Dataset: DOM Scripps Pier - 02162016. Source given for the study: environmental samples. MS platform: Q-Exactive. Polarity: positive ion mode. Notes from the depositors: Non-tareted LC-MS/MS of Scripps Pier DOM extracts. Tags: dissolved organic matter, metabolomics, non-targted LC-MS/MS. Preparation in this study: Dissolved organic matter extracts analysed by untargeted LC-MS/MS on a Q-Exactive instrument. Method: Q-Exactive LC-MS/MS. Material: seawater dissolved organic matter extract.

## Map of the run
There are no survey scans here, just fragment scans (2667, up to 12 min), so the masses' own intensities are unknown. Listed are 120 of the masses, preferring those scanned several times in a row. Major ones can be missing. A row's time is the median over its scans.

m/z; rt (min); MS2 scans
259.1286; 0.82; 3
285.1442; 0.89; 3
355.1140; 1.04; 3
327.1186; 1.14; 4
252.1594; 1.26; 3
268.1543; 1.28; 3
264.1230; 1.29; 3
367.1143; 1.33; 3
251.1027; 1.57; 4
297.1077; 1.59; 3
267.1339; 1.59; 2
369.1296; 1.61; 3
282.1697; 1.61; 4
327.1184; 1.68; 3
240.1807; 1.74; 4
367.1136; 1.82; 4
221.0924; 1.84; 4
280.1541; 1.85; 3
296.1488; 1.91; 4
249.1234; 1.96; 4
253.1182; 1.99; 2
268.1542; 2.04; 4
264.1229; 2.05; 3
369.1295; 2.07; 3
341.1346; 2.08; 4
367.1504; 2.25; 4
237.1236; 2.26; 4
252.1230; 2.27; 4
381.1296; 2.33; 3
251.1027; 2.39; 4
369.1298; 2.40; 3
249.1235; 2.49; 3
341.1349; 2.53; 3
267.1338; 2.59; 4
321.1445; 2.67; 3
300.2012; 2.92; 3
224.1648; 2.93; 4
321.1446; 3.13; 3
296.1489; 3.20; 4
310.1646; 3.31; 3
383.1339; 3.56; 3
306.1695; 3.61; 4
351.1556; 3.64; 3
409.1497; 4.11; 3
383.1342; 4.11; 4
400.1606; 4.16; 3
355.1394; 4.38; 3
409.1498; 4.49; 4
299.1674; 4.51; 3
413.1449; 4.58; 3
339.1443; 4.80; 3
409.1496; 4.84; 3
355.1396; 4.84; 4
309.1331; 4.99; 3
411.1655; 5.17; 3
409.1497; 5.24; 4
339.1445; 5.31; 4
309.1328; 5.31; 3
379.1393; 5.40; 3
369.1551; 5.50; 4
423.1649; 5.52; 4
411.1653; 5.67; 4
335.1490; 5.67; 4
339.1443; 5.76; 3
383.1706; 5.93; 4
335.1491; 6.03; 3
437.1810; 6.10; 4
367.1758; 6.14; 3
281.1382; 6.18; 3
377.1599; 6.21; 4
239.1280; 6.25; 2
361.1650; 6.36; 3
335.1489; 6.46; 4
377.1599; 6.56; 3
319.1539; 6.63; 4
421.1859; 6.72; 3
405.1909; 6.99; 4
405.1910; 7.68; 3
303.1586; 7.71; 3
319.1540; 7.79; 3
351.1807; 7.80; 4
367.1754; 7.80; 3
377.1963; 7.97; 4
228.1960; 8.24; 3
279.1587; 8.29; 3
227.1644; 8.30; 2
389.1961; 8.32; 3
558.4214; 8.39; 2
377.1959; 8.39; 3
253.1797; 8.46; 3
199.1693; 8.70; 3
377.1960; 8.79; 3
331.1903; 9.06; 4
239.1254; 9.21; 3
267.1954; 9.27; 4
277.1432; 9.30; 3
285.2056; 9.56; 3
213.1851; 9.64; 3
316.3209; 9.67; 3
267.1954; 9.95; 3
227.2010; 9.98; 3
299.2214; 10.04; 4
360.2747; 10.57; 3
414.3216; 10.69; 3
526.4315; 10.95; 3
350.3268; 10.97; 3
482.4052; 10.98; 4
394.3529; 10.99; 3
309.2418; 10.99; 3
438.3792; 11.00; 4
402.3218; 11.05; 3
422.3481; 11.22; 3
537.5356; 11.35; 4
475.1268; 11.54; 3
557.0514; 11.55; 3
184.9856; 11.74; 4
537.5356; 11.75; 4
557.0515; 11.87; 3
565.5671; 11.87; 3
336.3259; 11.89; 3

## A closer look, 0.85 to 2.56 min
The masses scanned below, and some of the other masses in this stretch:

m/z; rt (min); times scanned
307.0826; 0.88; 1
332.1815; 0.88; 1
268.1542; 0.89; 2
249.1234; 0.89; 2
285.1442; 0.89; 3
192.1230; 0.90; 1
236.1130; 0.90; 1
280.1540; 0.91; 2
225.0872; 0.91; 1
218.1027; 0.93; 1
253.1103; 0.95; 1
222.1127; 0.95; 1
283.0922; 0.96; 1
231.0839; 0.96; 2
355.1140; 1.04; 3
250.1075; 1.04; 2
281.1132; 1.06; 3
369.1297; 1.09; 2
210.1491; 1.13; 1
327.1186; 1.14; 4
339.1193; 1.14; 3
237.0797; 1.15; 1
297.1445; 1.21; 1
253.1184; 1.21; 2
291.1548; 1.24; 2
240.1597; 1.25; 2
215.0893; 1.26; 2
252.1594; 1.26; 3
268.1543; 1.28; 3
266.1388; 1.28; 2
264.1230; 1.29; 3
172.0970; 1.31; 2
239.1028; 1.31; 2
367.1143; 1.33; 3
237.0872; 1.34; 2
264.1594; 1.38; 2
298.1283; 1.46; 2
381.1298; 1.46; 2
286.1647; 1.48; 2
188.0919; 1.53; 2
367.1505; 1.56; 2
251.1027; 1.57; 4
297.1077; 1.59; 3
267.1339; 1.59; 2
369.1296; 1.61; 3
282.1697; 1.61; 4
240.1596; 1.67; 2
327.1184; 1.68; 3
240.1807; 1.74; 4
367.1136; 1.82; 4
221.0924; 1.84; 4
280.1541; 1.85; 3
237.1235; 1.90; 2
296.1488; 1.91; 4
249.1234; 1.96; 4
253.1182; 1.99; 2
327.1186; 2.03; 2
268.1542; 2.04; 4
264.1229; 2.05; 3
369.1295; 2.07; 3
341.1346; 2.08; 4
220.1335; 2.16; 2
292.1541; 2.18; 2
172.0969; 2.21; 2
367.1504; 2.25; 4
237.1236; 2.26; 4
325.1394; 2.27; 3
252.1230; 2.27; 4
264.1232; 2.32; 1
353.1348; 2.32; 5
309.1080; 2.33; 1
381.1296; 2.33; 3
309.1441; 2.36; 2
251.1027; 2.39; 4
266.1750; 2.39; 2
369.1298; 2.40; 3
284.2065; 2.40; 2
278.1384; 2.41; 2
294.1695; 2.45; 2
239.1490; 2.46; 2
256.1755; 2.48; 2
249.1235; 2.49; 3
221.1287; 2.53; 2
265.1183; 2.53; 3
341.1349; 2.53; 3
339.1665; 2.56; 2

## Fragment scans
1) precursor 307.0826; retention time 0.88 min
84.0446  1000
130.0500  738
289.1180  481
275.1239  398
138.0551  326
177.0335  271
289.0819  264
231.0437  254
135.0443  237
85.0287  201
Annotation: Small ions: 138.0551 C7H8NO2+, 85.0287 C4H5O2+, 84.0446 C4H6NO+. Possible markers: 84.0446 (glutamate or glutamine fragment). Formula: undetermined. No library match.

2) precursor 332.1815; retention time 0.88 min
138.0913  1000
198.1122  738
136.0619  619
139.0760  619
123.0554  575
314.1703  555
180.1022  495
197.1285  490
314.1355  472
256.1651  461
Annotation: Losses from the precursor: H2O to 314.1703. Tentative formulas, best first: C14H26N3O6+ 0.89. Top candidate: [M+H]+ of C14H25N3O6. If C14H26N3O6+: peaks explained: 314.1703 C14H24N3O5+, 256.1651 C12H22N3O3+, 198.1122 C10H16NO3+, 197.1285 C10H17N2O2+, 180.1022 C10H14NO2+, 139.0760 C8H11O2+, 138.0913 C8H12NO+, 123.0554 C6H7N2O+. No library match.

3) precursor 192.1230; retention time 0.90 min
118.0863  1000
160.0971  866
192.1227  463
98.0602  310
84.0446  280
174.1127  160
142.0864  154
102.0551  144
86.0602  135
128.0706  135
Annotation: The ion is C8H18NO4+. Likely class: Organooxygen compounds.
Annotated peaks: 192.1227: C8H18NO4+ (precursor) | 174.1127: C8H16NO3+ (H2O lost) | 160.0971: C7H14NO3+ (CH4O lost) | 142.0864: C7H12NO2+ | 128.0706: C6H10NO2+ | 118.0863: C5H12NO2+ (C3H6O2 lost) | 102.0551: C4H8NO2+ (C4H10O2 lost) | 98.0602: C5H8NO+ | 86.0602: C4H8NO+ | 84.0446: C4H6NO+

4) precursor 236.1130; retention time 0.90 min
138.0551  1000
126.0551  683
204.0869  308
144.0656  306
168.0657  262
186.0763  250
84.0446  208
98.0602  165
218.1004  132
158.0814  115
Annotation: Likely Methyl 2-acetamido-2-deoxy-glucopyranoside, COC1OC(CO)C(O)C(O)C1NC(C)=O or a close isomer (C9H17NO6, [M+H]+).
Annotated peaks: 204.0869: C8H14NO5+ (CH4O lost) | 186.0763: C8H12NO4+ | 168.0657: C8H10NO3+ | 158.0814: C7H12NO3+ (C2H6O3 lost) | 144.0656: C6H10NO3+ (C3H8O3 lost) | 138.0551: C7H8NO2+ | 126.0551: C6H8NO2+ | 98.0602: C5H8NO+ | 84.0446: C4H6NO+

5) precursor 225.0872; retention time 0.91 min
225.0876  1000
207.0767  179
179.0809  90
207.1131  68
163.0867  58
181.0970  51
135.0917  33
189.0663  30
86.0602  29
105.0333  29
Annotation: The ion is C10H13N2O4+.
Annotated peaks: 225.0876: C10H13N2O4+ (precursor) | 207.0767: C10H11N2O3+ (H2O lost) | 189.0663: C10H9N2O2+ (2 H2O lost) | 181.0970: C9H13N2O2+ (CO2 lost) | 179.0809: C9H11N2O2+ (CH2O2 lost) | 163.0867: C9H11N2O+ (CH2O3 lost) | 135.0917: C8H11N2+ (C2H2O4 lost) | 105.0333: C7H5O+ | 86.0602: C4H8NO+

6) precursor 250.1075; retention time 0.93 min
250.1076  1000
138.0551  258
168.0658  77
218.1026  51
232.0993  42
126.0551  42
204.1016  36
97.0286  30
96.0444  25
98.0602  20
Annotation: The ion is C13H16NO4+.
Annotated peaks: 250.1076: C13H16NO4+ (precursor) | 204.1016: C12H14NO2+ (CH2O2 lost) | 168.0658: C8H10NO3+ (C5H6O lost) | 138.0551: C7H8NO2+ | 126.0551: C6H8NO2+ | 98.0602: C5H8NO+ | 97.0286: C5H5O2+ | 96.0444: C5H6NO+

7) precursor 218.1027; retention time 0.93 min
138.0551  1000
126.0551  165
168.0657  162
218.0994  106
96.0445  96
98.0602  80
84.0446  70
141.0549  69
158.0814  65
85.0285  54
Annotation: Elutes with scan 4, and together they fit one molecule, C9H17NO6, as [M+H]+ there and [M+H-H2O]+ here. That would make the ion C9H16NO5+.
Annotated peaks: 168.0657: C8H10NO3+ | 158.0814: C7H12NO3+ (C2H4O2 lost) | 141.0549: C7H9O3+ (C2H7NO2 lost) | 138.0551: C7H8NO2+ | 126.0551: C6H8NO2+ (C3H8O3 lost) | 98.0602: C5H8NO+ | 96.0445: C5H6NO+ | 85.0285: C4H5O2+ | 84.0446: C4H6NO+

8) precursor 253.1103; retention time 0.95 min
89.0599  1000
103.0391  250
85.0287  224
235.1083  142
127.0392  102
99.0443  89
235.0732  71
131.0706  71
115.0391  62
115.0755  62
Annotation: Small ions: 131.0706 C6H11O3+, 115.0755 C6H11O2+, 103.0391 C4H7O3+, 89.0599 C4H9O2+. Possible markers: 89.0599 (polyethylene glycol unit). Formula: undetermined. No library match.

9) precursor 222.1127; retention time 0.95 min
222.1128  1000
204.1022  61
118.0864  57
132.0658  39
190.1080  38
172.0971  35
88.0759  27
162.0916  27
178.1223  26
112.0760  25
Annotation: The ion is C12H16NO3+.
Annotated peaks: 222.1128: C12H16NO3+ (precursor) | 204.1022: C12H14NO2+ (H2O lost) | 178.1223: C11H16NO+ (CO2 lost) | 172.0971: C8H14NO3+ (C4H2 lost) | 162.0916: C10H12NO+ (C2H4O2 lost) | 132.0658: C5H10NO3+ (C7H6 lost) | 118.0864: C5H12NO2+ | 112.0760: C6H10NO+ | 88.0759: C4H10NO+

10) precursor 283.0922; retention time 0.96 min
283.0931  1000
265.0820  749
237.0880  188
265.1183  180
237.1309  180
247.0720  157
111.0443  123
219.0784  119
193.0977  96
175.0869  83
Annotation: Likely formula C12H14N2O6 ([M+H]+, ion C12H15N2O6+).
Annotated peaks: 283.0931: C12H15N2O6+ (precursor) | 265.0820: C12H13N2O5+ (H2O lost) | 247.0720: C12H11N2O4+ (2 H2O lost) | 237.0880: C11H13N2O4+ (CH2O2 lost) | 193.0977: C10H13N2O2+ (C2H2O4 lost) | 175.0869: C10H11N2O+ | 111.0443: C6H7O2+

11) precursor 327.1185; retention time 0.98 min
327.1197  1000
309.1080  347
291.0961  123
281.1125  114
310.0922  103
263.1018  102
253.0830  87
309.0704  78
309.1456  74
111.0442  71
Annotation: The ion is C14H19N2O7+.
Annotated peaks: 327.1197: C14H19N2O7+ (precursor) | 310.0922: C14H16NO7+ (NH3 lost) | 309.1080: C14H17N2O6+ (H2O lost) | 281.1125: C13H17N2O5+ (CH2O2 lost) | 253.0830: C11H13N2O5+ (C3H6O2 lost) | 111.0442: C6H7O2+

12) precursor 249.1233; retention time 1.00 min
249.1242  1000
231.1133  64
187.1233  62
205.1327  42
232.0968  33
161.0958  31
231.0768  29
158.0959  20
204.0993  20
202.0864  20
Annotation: The ion is C13H17N2O3+.
Annotated peaks: 249.1242: C13H17N2O3+ (precursor) | 232.0968: C13H14NO3+ (NH3 lost) | 231.1133: C13H15N2O2+ (H2O lost) | 202.0864: C12H12NO2+ (CH5NO lost) | 187.1233: C12H15N2+ (CH2O3 lost) | 161.0958: C11H13O+ (C2H4N2O2 lost) | 158.0959: C11H12N+ (C2H5NO3 lost)

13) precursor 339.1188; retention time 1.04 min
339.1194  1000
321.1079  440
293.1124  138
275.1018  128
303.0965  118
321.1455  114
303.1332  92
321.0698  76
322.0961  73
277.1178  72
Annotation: Likely formula C15H18N2O7 ([M+H]+, ion C15H19N2O7+).

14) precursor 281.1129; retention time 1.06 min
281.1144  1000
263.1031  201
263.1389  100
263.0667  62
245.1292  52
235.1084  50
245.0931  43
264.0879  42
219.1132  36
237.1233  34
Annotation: Ion formula probably C13H17N2O5+. A better scan would help confirm this.
Annotated peaks: 281.1144: C13H17N2O5+ (precursor) | 264.0879: C13H14NO5+ (NH3 lost) | 263.1031: C13H15N2O4+ (H2O lost) | 245.0931: C13H13N2O3+ (2 H2O lost) | 237.1233: C12H17N2O3+ (CO2 lost) | 235.1084: C12H15N2O3+ (CH2O2 lost) | 219.1132: C12H15N2O2+ (CH2O3 lost)

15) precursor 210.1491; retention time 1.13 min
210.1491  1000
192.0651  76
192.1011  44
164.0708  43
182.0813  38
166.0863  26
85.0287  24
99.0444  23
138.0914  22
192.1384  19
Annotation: The ion is C12H20NO2+. Another ion of the same compound would help confirm this.

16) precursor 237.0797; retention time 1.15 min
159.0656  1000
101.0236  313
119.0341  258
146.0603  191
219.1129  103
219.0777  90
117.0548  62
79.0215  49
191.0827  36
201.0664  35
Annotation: Small ions: 159.0656 C7H11O4+, 119.0341 C4H7O4+, 117.0548 C5H9O3+, 101.0236 C4H5O3+. Tentative formulas, best first: C9H17O5S+ 0.29. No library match.

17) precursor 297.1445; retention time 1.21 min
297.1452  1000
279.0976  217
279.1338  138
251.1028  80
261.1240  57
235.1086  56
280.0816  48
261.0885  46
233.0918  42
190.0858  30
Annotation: Ion formula probably C14H21N2O5+. Another ion of the same compound would help confirm this.
Annotated peaks: 297.1452: C14H21N2O5+ (precursor) | 279.1338: C14H19N2O4+ (H2O lost) | 261.1240: C14H17N2O3+ (2 H2O lost) | 251.1028: C12H15N2O4+ (C2H6O lost) | 235.1086: C12H15N2O3+ (C2H6O2 lost) | 233.0918: C12H13N2O3+ | 190.0858: C11H12NO2+

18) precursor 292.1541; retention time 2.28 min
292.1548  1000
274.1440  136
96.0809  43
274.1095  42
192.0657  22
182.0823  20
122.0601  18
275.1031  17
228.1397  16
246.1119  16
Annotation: Likely formula C16H21NO4 ([M+H]+, ion C16H22NO4+).
Annotated peaks: 292.1548: C16H22NO4+ (precursor) | 274.1440: C16H20NO3+ (H2O lost) | 246.1119: C14H16NO3+ (C2H6O lost) | 192.0657: C10H10NO3+ | 182.0823: C9H12NO3+ | 122.0601: C7H8NO+ | 96.0809: C6H10N+

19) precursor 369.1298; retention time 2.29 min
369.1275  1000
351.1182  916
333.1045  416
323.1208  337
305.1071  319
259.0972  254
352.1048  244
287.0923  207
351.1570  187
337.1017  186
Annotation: Formula: undetermined. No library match.

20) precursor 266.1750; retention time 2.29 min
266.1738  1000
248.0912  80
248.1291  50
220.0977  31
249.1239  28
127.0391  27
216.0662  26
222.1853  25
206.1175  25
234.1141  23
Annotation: Losses from the precursor: CO2 to 222.1853. Small ions: 127.0391 C6H7O3+. Formula: undetermined. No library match.

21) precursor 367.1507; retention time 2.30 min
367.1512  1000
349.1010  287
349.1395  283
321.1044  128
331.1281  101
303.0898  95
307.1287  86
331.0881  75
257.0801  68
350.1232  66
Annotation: The ion is C17H23N2O7+. A better scan would help confirm this.
Annotated peaks: 367.1512: C17H23N2O7+ (precursor) | 350.1232: C17H20NO7+ (NH3 lost) | 349.1395: C17H21N2O6+ (H2O lost) | 331.1281: C17H19N2O5+ (2 H2O lost) | 307.1287: C15H19N2O5+ (C2H4O2 lost)

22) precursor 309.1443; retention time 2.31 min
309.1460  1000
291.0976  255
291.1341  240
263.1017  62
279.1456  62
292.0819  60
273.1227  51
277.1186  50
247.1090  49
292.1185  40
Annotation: The ion is C15H21N2O5+.
Annotated peaks: 309.1460: C15H21N2O5+ (precursor) | 292.1185: C15H18NO5+ (NH3 lost) | 291.1341: C15H19N2O4+ (H2O lost) | 277.1186: C14H17N2O4+ (CH4O lost) | 273.1227: C15H17N2O3+ (2 H2O lost) | 247.1090: C13H15N2O3+ (C2H6O2 lost)

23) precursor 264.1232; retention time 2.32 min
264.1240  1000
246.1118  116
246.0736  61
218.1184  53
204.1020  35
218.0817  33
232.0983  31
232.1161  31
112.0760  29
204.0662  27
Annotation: Likely formula C14H17NO4 ([M+H]+, ion C14H18NO4+).
Annotated peaks: 264.1240: C14H18NO4+ (precursor) | 246.1118: C14H16NO3+ (H2O lost) | 218.1184: C13H16NO2+ (CH2O2 lost) | 218.0817: C12H12NO3+ (C2H6O lost) | 204.1020: C12H14NO2+ (C2H4O2 lost) | 204.0662: C11H10NO3+ (C3H8O lost) | 112.0760: C6H10NO+

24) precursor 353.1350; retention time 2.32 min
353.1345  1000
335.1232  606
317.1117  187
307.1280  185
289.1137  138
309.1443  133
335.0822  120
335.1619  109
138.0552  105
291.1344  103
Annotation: Ion formula probably C16H21N2O7+.
Annotated peaks: 353.1345: C16H21N2O7+ (precursor) | 335.1232: C16H19N2O6+ (H2O lost) | 309.1443: C15H21N2O5+ (CO2 lost) | 291.1344: C15H19N2O4+ (CH2O3 lost) | 138.0552: C7H8NO2+

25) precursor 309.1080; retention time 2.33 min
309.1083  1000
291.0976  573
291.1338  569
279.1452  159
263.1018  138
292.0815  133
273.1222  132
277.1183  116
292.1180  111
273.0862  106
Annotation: Likely formula C14H16N2O6 ([M+H]+, ion C14H17N2O6+).

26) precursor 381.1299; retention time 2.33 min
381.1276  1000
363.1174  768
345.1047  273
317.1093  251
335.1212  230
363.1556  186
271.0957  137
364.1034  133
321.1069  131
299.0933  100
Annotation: Losses from the precursor: NH3 to 364.1034. Formula: undetermined. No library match.

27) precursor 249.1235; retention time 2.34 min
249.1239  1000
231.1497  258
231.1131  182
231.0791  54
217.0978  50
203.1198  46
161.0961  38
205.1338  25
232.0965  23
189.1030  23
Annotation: The ion is C13H17N2O3+.

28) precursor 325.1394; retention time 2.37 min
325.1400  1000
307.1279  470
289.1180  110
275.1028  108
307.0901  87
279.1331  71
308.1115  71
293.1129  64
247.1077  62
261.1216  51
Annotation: Likely formula C15H20N2O6 ([M+H]+, ion C15H21N2O6+).

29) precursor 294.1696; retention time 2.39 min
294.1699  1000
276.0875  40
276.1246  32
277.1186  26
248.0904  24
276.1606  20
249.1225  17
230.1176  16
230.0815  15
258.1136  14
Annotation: Formula: undetermined. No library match.

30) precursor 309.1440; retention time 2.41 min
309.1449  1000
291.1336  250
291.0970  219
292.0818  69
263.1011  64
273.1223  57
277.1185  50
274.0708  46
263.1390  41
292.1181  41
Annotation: The ion is C15H21N2O5+.

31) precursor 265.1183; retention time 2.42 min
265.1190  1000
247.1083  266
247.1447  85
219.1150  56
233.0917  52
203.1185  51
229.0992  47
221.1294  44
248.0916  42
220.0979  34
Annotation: Ion formula probably C13H17N2O4+. A better scan would help confirm this.
Annotated peaks: 265.1190: C13H17N2O4+ (precursor) | 248.0916: C13H14NO4+ (NH3 lost) | 247.1083: C13H15N2O3+ (H2O lost) | 233.0917: C12H13N2O3+ (CH4O lost) | 221.1294: C12H17N2O2+ (CO2 lost) | 220.0979: C12H14NO3+ (CH3NO lost) | 203.1185: C12H15N2O+ (CH2O3 lost)

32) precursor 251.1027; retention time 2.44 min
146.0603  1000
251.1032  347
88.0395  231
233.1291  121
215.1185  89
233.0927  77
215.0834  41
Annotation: Likely formula C12H14N2O4 ([M+H]+, ion C12H15N2O4+).
Annotated peaks: 251.1032: C12H15N2O4+ (precursor) | 233.0927: C12H13N2O3+ (H2O lost) | 146.0603: C9H8NO+ | 88.0395: C3H6NO2+
Chance of each structure for C12H14N2O4 [M+H]+: COC(=O)C(N)CC1(O)C(=O)Nc2ccccc21 (in silico): 0.10 | none of these: 0.90

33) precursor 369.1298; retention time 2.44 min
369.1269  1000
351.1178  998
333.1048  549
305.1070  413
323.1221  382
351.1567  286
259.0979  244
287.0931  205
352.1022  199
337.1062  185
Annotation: Formula: undetermined. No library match.

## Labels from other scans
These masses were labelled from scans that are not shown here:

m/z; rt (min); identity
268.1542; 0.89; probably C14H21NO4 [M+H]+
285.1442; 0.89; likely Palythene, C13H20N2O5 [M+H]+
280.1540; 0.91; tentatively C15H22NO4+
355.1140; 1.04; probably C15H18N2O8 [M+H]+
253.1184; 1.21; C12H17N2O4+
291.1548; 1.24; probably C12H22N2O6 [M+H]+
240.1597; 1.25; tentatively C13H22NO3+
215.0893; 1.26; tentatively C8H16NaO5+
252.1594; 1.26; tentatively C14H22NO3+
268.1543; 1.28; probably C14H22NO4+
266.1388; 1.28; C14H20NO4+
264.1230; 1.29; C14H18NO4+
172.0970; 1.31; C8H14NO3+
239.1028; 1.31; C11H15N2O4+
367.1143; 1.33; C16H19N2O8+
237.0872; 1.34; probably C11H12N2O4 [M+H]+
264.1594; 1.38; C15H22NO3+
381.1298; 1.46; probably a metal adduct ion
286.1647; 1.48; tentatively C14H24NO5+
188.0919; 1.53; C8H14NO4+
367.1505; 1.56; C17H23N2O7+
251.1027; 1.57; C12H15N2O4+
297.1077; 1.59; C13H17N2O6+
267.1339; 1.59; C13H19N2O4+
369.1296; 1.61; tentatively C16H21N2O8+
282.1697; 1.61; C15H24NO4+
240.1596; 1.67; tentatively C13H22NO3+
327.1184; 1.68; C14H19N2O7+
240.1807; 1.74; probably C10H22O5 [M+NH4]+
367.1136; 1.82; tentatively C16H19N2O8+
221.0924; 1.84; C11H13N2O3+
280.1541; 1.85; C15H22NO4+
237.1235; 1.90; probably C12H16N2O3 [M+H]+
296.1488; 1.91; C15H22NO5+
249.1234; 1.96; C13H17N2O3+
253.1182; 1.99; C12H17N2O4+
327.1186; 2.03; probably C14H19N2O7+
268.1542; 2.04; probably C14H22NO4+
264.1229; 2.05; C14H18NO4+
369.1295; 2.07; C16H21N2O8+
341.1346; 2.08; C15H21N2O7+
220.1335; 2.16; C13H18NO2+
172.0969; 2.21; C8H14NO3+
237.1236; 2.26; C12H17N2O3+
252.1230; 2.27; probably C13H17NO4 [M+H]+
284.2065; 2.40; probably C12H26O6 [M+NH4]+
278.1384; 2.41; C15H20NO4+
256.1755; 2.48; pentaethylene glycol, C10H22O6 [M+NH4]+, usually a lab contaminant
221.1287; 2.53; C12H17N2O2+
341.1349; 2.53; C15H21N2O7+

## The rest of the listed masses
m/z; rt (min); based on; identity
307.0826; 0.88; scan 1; unassigned
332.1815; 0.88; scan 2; unassigned
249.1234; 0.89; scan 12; C13H17N2O3+
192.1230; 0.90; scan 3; C8H18NO4+
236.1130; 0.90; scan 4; likely Methyl 2-acetamido-2-deoxy-glucopyranoside or an isomer, C9H17NO6 [M+H]+
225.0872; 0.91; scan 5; C10H13N2O4+
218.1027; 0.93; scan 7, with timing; probably [M+H-H2O]+ of the molecule that gives 236.1130 (likely Methyl 2-acetamido-2-deoxy-glucopyranoside or an isomer)
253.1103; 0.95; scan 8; unassigned
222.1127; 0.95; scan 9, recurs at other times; C12H16NO3+ (perhaps background, or a peak's tail)
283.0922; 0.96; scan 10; probably C12H14N2O6 [M+H]+
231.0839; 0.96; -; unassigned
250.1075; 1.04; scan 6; C13H16NO4+
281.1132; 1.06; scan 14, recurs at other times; tentatively C13H17N2O5+ (perhaps background, or a peak's tail)
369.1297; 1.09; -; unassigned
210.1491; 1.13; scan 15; probably C12H20NO2+
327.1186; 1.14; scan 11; C14H19N2O7+
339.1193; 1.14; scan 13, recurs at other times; probably C15H18N2O7 [M+H]+ (perhaps background, or a peak's tail)
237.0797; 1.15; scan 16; unassigned
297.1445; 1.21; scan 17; tentatively C14H21N2O5+
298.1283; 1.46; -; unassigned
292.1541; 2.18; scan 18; probably C16H21NO4 [M+H]+
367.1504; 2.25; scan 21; probably C17H23N2O7+
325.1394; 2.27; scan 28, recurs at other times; probably C15H20N2O6 [M+H]+ (perhaps background, or a peak's tail)
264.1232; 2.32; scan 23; probably C14H17NO4 [M+H]+
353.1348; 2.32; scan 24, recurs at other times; tentatively C16H21N2O7+ (perhaps background, or a peak's tail)
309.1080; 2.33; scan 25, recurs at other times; probably C14H16N2O6 [M+H]+ (perhaps background, or a peak's tail)
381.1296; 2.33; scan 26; unassigned
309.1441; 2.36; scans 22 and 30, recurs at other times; C15H21N2O5+ (perhaps background, or a peak's tail)
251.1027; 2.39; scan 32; probably C12H14N2O4 [M+H]+
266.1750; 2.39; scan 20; unassigned
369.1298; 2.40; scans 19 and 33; unassigned
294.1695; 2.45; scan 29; unassigned
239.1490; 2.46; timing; probably [M+H]+ of the molecule that gives 256.1755 (pentaethylene glycol), usually a lab contaminant
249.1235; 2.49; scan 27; probably C13H17N2O3+
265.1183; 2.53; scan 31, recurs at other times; tentatively C13H17N2O4+ (perhaps background, or a peak's tail)
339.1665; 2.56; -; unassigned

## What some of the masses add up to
- At 0.90 min, 2 masses probably come from one molecule, likely Methyl 2-acetamido-2-deoxy-glucopyranoside or an isomer (C9H17NO6): 236.1130 [M+H]+ and 218.1027 [M+H-H2O]+.
- At 2.48 min, 2 masses probably come from one molecule, pentaethylene glycol (C10H22O6), usually a lab contaminant: 256.1755 [M+NH4]+ and 239.1490 [M+H]+.